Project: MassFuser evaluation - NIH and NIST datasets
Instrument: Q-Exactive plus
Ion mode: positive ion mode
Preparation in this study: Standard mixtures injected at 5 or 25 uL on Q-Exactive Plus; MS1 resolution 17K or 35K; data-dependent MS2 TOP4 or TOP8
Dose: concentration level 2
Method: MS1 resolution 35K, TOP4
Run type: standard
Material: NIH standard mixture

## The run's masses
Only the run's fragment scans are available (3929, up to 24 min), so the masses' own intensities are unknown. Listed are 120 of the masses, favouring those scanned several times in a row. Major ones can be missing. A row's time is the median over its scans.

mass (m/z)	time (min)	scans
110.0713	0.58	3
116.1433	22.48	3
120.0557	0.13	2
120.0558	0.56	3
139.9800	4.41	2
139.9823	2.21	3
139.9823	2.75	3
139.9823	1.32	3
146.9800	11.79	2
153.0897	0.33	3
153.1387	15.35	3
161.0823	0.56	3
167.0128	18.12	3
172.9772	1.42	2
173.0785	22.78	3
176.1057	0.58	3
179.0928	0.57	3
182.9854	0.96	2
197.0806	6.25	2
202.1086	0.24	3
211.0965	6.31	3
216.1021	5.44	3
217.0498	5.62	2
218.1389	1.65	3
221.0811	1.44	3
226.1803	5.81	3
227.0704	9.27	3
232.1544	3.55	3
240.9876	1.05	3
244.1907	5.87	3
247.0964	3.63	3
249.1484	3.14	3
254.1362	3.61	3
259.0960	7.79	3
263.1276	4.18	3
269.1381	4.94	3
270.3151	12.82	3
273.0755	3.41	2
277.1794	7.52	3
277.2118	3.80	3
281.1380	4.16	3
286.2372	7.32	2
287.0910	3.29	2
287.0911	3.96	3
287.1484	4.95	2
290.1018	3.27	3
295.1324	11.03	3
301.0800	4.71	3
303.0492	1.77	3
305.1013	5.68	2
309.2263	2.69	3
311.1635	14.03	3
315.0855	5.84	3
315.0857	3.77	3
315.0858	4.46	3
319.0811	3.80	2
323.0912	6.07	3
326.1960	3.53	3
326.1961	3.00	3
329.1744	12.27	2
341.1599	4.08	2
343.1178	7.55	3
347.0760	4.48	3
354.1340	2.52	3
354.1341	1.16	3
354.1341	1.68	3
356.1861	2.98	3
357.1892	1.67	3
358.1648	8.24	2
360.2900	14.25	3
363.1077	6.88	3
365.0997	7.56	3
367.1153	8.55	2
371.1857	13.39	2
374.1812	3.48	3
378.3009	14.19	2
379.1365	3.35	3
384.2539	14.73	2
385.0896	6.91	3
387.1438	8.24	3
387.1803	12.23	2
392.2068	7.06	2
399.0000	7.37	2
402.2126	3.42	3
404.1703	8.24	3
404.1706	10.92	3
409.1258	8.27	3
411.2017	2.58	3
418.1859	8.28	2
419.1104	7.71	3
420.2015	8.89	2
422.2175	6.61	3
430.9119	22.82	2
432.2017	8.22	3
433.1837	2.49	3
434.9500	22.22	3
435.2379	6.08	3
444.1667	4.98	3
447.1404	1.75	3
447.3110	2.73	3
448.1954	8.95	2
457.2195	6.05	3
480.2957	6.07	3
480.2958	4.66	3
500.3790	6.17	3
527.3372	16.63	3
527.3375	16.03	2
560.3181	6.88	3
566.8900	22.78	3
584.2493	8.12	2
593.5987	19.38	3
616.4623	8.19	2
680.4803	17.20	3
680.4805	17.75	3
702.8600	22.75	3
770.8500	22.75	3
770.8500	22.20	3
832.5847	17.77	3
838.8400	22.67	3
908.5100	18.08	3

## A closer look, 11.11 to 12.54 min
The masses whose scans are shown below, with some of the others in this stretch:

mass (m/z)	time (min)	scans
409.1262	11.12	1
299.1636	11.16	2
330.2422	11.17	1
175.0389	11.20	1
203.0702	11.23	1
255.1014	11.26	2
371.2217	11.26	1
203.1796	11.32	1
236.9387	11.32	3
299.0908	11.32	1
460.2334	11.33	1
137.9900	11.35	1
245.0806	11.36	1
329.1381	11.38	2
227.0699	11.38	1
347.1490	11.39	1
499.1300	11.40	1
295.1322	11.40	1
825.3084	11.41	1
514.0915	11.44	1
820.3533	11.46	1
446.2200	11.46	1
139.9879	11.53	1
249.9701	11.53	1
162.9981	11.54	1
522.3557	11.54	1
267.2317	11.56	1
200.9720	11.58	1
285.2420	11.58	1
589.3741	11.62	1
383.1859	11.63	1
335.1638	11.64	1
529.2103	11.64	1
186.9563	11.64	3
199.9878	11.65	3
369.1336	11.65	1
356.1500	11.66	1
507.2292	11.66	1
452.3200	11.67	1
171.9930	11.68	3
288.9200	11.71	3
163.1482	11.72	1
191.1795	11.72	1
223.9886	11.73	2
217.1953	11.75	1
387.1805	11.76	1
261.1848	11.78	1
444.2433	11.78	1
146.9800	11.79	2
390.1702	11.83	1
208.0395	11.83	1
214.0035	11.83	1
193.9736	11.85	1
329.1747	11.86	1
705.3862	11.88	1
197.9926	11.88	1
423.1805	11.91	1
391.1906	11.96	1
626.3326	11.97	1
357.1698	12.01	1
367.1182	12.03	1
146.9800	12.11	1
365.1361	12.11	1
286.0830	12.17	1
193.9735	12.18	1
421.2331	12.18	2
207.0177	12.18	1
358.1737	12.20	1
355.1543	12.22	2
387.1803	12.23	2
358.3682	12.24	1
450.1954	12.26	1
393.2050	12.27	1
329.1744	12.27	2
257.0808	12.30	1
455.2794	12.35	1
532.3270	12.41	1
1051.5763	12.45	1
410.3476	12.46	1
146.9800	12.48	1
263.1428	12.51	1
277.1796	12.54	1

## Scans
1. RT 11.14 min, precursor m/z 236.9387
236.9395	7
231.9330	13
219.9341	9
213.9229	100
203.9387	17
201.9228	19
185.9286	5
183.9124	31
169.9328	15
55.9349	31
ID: Reads as inorganic or metal-containing ion.

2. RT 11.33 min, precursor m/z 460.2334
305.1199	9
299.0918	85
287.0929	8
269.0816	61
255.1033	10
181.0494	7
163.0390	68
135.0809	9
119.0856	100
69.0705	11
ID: Small ions: 135.0809 C9H11O+, 119.0856 C9H11+, 69.0705 C5H9+.

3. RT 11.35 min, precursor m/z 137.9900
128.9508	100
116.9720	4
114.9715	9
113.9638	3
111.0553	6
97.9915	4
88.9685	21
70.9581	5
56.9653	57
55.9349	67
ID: Reads as inorganic or metal-containing ion.

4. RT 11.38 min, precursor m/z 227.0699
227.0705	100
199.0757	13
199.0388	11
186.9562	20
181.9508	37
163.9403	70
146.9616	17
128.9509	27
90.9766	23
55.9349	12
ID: Best ion formula, uncertain: C14H11O3+. Some main peaks are unassigned, so the spectrum may be mixed.

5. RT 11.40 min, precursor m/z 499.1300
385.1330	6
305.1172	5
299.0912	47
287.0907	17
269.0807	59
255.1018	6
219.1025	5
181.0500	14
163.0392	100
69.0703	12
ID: Small ions: 69.0703 C5H9+. Ranked ion formulas (unconfirmed): C21H28N2O8PS+ 0.22.

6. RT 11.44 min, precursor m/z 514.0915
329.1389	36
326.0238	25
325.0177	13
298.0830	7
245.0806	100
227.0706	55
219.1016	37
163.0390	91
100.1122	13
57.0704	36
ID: Small ions: 100.1122 C6H14N+, 57.0704 C4H9+.

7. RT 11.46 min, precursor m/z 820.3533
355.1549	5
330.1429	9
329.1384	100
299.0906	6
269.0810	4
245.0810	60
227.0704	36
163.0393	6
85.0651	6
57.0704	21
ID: Small ions: 85.0651 C5H9O+, 57.0704 C4H9+.

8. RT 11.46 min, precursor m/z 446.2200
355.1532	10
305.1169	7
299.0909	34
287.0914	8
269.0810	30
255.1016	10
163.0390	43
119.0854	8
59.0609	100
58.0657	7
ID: Small ions: 119.0854 C9H11+, 59.0609 C2H7N2+, 58.0657 C3H8N+.

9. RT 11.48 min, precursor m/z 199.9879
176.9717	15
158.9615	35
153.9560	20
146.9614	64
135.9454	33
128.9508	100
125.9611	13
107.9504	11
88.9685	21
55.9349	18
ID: Reads as inorganic or metal-containing ion.

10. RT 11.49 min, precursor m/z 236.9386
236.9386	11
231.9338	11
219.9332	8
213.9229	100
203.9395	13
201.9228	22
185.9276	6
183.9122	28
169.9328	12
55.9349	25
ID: Reads as inorganic or metal-containing ion.

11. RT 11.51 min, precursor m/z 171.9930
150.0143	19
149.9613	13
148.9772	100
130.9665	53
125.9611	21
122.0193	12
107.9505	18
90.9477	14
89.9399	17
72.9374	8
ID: Reads as inorganic or metal-containing ion.

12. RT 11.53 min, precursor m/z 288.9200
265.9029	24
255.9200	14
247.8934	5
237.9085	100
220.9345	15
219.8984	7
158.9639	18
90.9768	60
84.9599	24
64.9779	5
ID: Reads as inorganic or metal-containing ion.

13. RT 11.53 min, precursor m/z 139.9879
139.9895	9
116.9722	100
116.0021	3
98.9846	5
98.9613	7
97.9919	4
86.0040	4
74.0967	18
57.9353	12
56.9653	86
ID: Reads as inorganic or metal-containing ion.

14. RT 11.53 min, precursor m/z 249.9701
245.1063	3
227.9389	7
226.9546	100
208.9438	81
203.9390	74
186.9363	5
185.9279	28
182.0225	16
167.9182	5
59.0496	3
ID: Reads as inorganic or metal-containing ion.

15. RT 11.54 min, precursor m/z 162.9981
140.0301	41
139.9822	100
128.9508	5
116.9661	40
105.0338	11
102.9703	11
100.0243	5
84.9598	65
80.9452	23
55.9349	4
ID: Reads as inorganic or metal-containing ion.

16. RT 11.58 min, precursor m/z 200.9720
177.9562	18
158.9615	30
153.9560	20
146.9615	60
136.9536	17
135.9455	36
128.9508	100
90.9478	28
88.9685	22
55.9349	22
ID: Reads as inorganic or metal-containing ion.

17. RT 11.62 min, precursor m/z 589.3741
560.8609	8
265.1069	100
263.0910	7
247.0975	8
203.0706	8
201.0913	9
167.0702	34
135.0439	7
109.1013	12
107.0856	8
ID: Best ion formula, uncertain: C34H53O8+.
Peaks: 265.1069 = C14H17O5+; 263.0910 = C14H15O5+; 247.0975 = C14H15O4+; 203.0706 = C12H11O3+; 201.0913 = C13H13O2+; 167.0702 = C9H11O3+; 135.0439 = C8H7O2+; 109.1013 = C8H13+; 107.0856 = C8H11+

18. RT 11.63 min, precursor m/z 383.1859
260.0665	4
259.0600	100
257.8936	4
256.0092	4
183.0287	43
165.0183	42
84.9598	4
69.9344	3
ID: C23H27O5+; most likely C23H26O5 as [M+H]+. No structure assigned. Class: Benzene and substituted derivatives.
Structure candidates for C23H26O5 [M+H]+, most likely first: CC(C)=CCCC(C)=CCc1c(O)cc(O)c(C(=O)c2ccc(O)cc2)c1O (in silico), p=12%; none of these, p=88%
Peaks: 259.0600 = C14H11O5+; 183.0287 = C8H7O5+; 165.0183 = C8H5O4+

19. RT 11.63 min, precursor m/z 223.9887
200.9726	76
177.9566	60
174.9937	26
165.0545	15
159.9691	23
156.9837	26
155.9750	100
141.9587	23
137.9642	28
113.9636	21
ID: Reads as inorganic or metal-containing ion.

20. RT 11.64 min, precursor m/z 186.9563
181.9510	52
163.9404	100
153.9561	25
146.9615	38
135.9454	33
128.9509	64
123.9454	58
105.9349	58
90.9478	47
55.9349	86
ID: Reads as inorganic or metal-containing ion.

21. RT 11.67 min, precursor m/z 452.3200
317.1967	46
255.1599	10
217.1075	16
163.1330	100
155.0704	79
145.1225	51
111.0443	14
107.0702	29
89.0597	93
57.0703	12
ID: [M+NH4]+ of C22H42O8; best candidate, uncertain: Bis[2-(2-butoxyethoxy)ethyl] hexandioate, CCCCOCCOCCOC(=O)CCCCC(=O)OCCOCCOCCCC.
Structure candidates for C22H42O8 [M+NH4]+, most likely first: Bis[2-(2-butoxyethoxy)ethyl] hexandioate, CCCCOCCOCCOC(=O)CCCCC(=O)OCCOCCOCCCC, p=70%; bis[2-(2-butoxyethoxy)ethyl] 2-propylpropanedioate, CCCCOCCOCCOC(=O)C(CCC)C(=O)OCCOCCOCCCC, p=3%; none of these, p=27%
Peaks: 217.1075 = C10H17O5+; 163.1330 = C8H19O3+; 155.0704 = C8H11O3+; 145.1225 = C8H17O2+; 111.0443 = C6H7O2+; 107.0702 = C4H11O3+; 89.0597 = C4H9O2+; 57.0703 = C4H9+

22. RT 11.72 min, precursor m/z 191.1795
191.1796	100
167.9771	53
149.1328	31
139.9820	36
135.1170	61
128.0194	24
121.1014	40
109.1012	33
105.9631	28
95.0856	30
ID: Best ion formula, uncertain: C14H23+.

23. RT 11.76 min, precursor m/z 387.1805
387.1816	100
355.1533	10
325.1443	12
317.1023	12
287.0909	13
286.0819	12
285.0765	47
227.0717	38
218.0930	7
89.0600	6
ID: C22H27O6+; most likely C22H26O6 as [M+H]+. No structure assigned.
Structure candidates for C22H26O6 [M+H]+, most likely first: (+)Gomisin-M2, COc1cc2c(c(OC)c1OC)-c1c(cc3c(c1O)OCO3)CC(C)C(C)C2, p=13%; COc1c(O)cc2c(c1OC)CC(C)C(C)Cc1cc3c(c(OC)c1-2)OCO3, p=12%; Schisanhenol B, COc1cc2c(c(O)c1OC)-c1c(cc3c(c1OC)OCO3)CC(C)C(C)C2, p=11%; Gomisin L2, COc1c(O)cc2c(c1OC)-c1c(cc3c(c1OC)OCO3)CC(C)C(C)C2, p=9%; COc1cc2c(c(OC)c1OC)-c1c(cc3c(c1OC)OCO3)CC(C)C2C, p=9%; none of these, p=46%
Peaks: 387.1816 = C22H27O6+ (precursor); 355.1533 = C21H23O5+ (CH4O lost); 325.1443 = C20H21O4+ (C2H6O2 lost); 317.1023 = C17H17O6+ (C5H10 lost); 287.0909 = C16H15O5+; 285.0765 = C16H13O5+; 218.0930 = C13H14O3+•

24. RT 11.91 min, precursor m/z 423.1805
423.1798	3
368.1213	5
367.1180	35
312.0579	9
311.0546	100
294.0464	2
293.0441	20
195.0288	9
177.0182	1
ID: Putatively 8-prenylluteone (C25H26O6, [M+H]+): c1(O)c(CC=C(C)C)c(O)c(CC=C(C)C)c2occ(-c3ccc(O)cc3O)c(=O)c12 Alternative with the same formula: 3-(3,4-dihydroxyphenyl)-5,7-dihydroxy-6,8-bis(3-methylbut-2-enyl)chromen-4-one (CC(C)=CCc1c(O)c(CC=C(C)C)c2occ(-c3ccc(O)c(O)c3)c(=O)c2c1O). Class: Phenylpropanoids and polyketides / Isoflavonoids.
Peaks: 423.1798 = C25H27O6+ (precursor); 367.1180 = C21H19O6+ (C4H8 lost); 311.0546 = C17H11O6+; 293.0441 = C17H9O5+; 195.0288 = C9H7O5+; 177.0182 = C9H5O4+

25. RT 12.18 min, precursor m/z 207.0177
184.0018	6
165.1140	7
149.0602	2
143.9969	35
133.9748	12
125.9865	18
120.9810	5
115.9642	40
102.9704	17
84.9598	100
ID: Reads as inorganic or metal-containing ion.

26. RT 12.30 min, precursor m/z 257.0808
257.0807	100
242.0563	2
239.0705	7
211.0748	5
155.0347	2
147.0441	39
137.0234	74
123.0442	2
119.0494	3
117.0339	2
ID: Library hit: isoliquiritigenin; C15H12O4; [M+H]+; Oc1ccc(C(=O)C=Cc2ccc(O)cc2)c(O)c1. The isomer Liquiritigenin (O=C1CC(c2ccc(O)cc2)Oc2cc(O)ccc21) fits about as well.
Peaks: 257.0807 = C15H13O4+ (precursor); 239.0705 = C15H11O3+ (H2O lost); 211.0748 = C14H11O2+ (CH2O2 lost); 155.0347 = C7H7O4+; 147.0441 = C9H7O2+; 137.0234 = C7H5O3+; 123.0442 = C7H7O2+; 119.0494 = C8H7O+; 117.0339 = C8H5O+

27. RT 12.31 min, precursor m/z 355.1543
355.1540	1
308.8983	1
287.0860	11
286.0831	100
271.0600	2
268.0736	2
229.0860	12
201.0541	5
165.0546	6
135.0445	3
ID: Composition C21H23O5+; not identified further.
Peaks: 355.1540 = C21H23O5+ (precursor); 286.0831 = C16H14O5+•; 229.0860 = C14H13O3+; 201.0541 = C12H9O3+; 165.0546 = C9H9O3+

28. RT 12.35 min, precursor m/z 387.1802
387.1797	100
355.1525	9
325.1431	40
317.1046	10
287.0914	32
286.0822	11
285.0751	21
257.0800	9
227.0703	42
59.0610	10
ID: C22H27O6+; most likely C22H26O6 as [M+H]+. No structure assigned. Class: Tannins.
Structure candidates for C22H26O6 [M+H]+, most likely first: Gomisin L2, COc1c(O)cc2c(c1OC)-c1c(cc3c(c1OC)OCO3)CC(C)C(C)C2, p=18%; (+)Gomisin-M2, COc1cc2c(c(OC)c1OC)-c1c(cc3c(c1O)OCO3)CC(C)C(C)C2, p=10%; Schisanhenol B, COc1cc2c(c(O)c1OC)-c1c(cc3c(c1OC)OCO3)CC(C)C(C)C2, p=8%; none of these, p=64%
Peaks: 387.1797 = C22H27O6+ (precursor); 325.1431 = C20H21O4+ (C2H6O2 lost); 287.0914 = C16H15O5+; 285.0751 = C16H13O5+; 257.0800 = C15H13O4+; 227.0703 = C14H11O3+

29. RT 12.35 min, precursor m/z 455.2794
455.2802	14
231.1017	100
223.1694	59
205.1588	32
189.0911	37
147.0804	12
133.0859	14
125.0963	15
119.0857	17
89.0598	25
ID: Composition C28H39O5+; not identified further.
Peaks: 455.2802 = C28H39O5+ (precursor); 231.1017 = C14H15O3+; 223.1694 = C14H23O2+; 205.1588 = C14H21O+; 189.0911 = C12H13O2+; 147.0804 = C10H11O+; 125.0963 = C8H13O+; 119.0857 = C9H11+

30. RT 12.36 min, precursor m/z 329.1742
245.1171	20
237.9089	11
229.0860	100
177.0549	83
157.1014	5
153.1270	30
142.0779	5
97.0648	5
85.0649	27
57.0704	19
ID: Composition C20H25O4+; not identified further. Class: Coumarins and derivatives.
Peaks: 245.1171 = C15H17O3+ (C5H8O lost); 229.0860 = C14H13O3+; 177.0549 = C10H9O3+; 157.1014 = C12H13+; 153.1270 = C10H17O+; 97.0648 = C6H9O+; 85.0649 = C5H9O+; 57.0704 = C4H9+

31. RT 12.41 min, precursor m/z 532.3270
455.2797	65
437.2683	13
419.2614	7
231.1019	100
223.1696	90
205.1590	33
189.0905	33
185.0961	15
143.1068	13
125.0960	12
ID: C30H46NO7+; most likely C30H42O7 as [M+NH4]+. No structure assigned.
Structure candidates for C30H42O7 [M+NH4]+, most likely first: Stemphone C, CC=C(C)C(OC(C)=O)C(C)C1=CC(=O)C2=C(OC3(C)CCC4OC(C(C)(C)O)CCC4(C)C3C2)C1=O, p=43%; Anhydrocochlioquinone A, CCC(C)C(OC(C)=O)C(C)C1=CC(=O)C2=C(OC3C(=C2)C2(C)CCC(C(C)(C)O)OC2CC3C)C1=O, p=6%; none of these, p=51%
Peaks: 455.2797 = C28H39O5+ (C2H7NO2 lost); 437.2683 = C28H37O4+; 231.1019 = C14H15O3+; 223.1696 = C14H23O2+; 205.1590 = C14H21O+; 189.0905 = C12H13O2+; 185.0961 = C13H13O+; 143.1068 = C8H15O2+; 125.0960 = C8H13O+

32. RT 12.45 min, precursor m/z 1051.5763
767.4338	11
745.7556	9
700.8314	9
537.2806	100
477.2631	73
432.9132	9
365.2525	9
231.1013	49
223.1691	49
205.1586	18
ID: Appears at about the same time as scan 31, and together they fit one molecule, C30H42O7, as [M+NH4]+ there and [2M+Na]+ here. The ion is then C60H84NaO14+.
Peaks: 365.2525 = C18H37O7+; 231.1013 = C14H15O3+; 223.1691 = C14H23O2+; 205.1586 = C14H21O+

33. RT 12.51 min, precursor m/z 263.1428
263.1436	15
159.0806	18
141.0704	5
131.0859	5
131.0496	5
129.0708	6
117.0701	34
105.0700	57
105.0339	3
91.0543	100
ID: Composition C19H19O+; not identified further.
Peaks: 263.1436 = C19H19O+ (precursor); 159.0806 = C11H11O+; 141.0704 = C11H9+; 131.0859 = C10H11+; 131.0496 = C9H7O+; 129.0708 = C10H9+; 117.0701 = C9H9+; 105.0700 = C8H9+; 91.0543 = C7H7+

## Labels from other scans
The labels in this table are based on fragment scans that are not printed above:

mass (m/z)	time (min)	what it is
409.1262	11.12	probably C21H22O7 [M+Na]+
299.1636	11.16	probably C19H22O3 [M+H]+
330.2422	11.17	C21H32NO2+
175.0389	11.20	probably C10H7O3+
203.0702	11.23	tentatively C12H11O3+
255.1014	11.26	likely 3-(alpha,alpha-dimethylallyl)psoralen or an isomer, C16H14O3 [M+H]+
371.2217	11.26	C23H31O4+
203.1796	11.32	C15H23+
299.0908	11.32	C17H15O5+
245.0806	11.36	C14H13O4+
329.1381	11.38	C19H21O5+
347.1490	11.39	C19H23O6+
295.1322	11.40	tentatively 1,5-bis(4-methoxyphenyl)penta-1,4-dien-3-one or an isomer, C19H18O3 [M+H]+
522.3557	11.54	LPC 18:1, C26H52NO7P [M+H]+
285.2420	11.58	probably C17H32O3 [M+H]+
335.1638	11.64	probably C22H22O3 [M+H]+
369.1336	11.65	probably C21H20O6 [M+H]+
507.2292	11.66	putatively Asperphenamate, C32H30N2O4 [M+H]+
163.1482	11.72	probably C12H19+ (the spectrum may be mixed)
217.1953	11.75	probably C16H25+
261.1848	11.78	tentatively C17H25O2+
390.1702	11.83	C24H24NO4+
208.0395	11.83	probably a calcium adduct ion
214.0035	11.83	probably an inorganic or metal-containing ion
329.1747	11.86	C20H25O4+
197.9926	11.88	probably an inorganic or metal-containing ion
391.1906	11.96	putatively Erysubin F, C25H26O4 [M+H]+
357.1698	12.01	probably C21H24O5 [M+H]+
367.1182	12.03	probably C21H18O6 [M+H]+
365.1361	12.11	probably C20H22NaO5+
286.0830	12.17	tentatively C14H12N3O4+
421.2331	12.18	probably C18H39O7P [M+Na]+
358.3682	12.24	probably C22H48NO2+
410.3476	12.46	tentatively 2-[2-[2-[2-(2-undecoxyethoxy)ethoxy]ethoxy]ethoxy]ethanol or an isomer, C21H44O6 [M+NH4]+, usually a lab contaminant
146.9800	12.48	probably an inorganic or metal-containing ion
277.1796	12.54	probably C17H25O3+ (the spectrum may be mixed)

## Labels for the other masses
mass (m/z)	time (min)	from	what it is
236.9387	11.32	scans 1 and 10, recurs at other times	probably an inorganic or metal-containing ion (perhaps background, or a peak's tail)
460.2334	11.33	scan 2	unknown
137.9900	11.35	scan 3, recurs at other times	probably an inorganic or metal-containing ion (perhaps background, or a peak's tail)
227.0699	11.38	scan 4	tentatively C14H11O3+ (the spectrum may be mixed)
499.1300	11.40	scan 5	unknown
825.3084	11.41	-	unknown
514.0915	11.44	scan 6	unknown
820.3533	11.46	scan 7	unknown
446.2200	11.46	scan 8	unknown
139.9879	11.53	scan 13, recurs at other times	probably an inorganic or metal-containing ion (perhaps background, or a peak's tail)
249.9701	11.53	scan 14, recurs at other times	probably an inorganic or metal-containing ion (perhaps background, or a peak's tail)
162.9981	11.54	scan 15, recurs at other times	probably an inorganic or metal-containing ion (perhaps background, or a peak's tail)
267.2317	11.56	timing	probably [M+H-H2O]+ of the molecule that gives 285.2420 (C17H32O3)
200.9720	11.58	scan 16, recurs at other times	probably an inorganic or metal-containing ion (perhaps background, or a peak's tail)
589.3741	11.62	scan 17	tentatively C34H53O8+
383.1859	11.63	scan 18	probably C23H26O5 [M+H]+
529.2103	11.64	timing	probably [M+Na]+ of the molecule that gives 507.2292 (putatively Asperphenamate)
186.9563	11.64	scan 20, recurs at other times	probably an inorganic or metal-containing ion (perhaps background, or a peak's tail)
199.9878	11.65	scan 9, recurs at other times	probably an inorganic or metal-containing ion (perhaps background, or a peak's tail)
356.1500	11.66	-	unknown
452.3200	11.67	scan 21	tentatively Bis[2-(2-butoxyethoxy)ethyl] hexandioate, C22H42O8 [M+NH4]+, usually a lab contaminant
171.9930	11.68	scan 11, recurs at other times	probably an inorganic or metal-containing ion (perhaps background, or a peak's tail)
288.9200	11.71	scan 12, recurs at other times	probably an inorganic or metal-containing ion (perhaps background, or a peak's tail)
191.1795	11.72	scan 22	tentatively C14H23+
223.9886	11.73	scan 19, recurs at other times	probably an inorganic or metal-containing ion (perhaps background, or a peak's tail)
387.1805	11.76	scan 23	probably C22H26O6 [M+H]+
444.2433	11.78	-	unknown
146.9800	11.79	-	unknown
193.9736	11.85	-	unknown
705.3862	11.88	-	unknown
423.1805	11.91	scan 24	putatively 8-prenylluteone or an isomer, C25H26O6 [M+H]+
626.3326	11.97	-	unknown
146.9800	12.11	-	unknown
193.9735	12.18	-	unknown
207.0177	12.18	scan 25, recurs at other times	probably an inorganic or metal-containing ion (perhaps background, or a peak's tail)
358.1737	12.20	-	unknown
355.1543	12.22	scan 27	C21H23O5+
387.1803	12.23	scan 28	probably C22H26O6 [M+H]+
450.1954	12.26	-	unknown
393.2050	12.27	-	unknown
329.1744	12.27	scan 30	C20H25O4+
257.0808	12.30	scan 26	putatively isoliquiritigenin or an isomer, C15H12O4 [M+H]+
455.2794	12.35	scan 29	C28H39O5+
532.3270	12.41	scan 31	probably C30H42O7 [M+NH4]+
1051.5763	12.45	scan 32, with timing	probably [2M+Na]+ of the molecule that gives 532.3270 (C30H42O7)
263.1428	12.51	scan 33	C19H19O+

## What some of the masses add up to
- At 11.58 min, 2 masses probably come from one molecule, C17H32O3: 285.2420 [M+H]+ and 267.2317 [M+H-H2O]+.
- At 11.66 min, 2 masses probably come from one molecule, putatively Asperphenamate (C32H30N2O4): 507.2292 [M+H]+ and 529.2103 [M+Na]+.
- At 12.41 min, 2 masses probably come from one molecule, C30H42O7: 532.3270 [M+NH4]+ and 1051.5763 [2M+Na]+.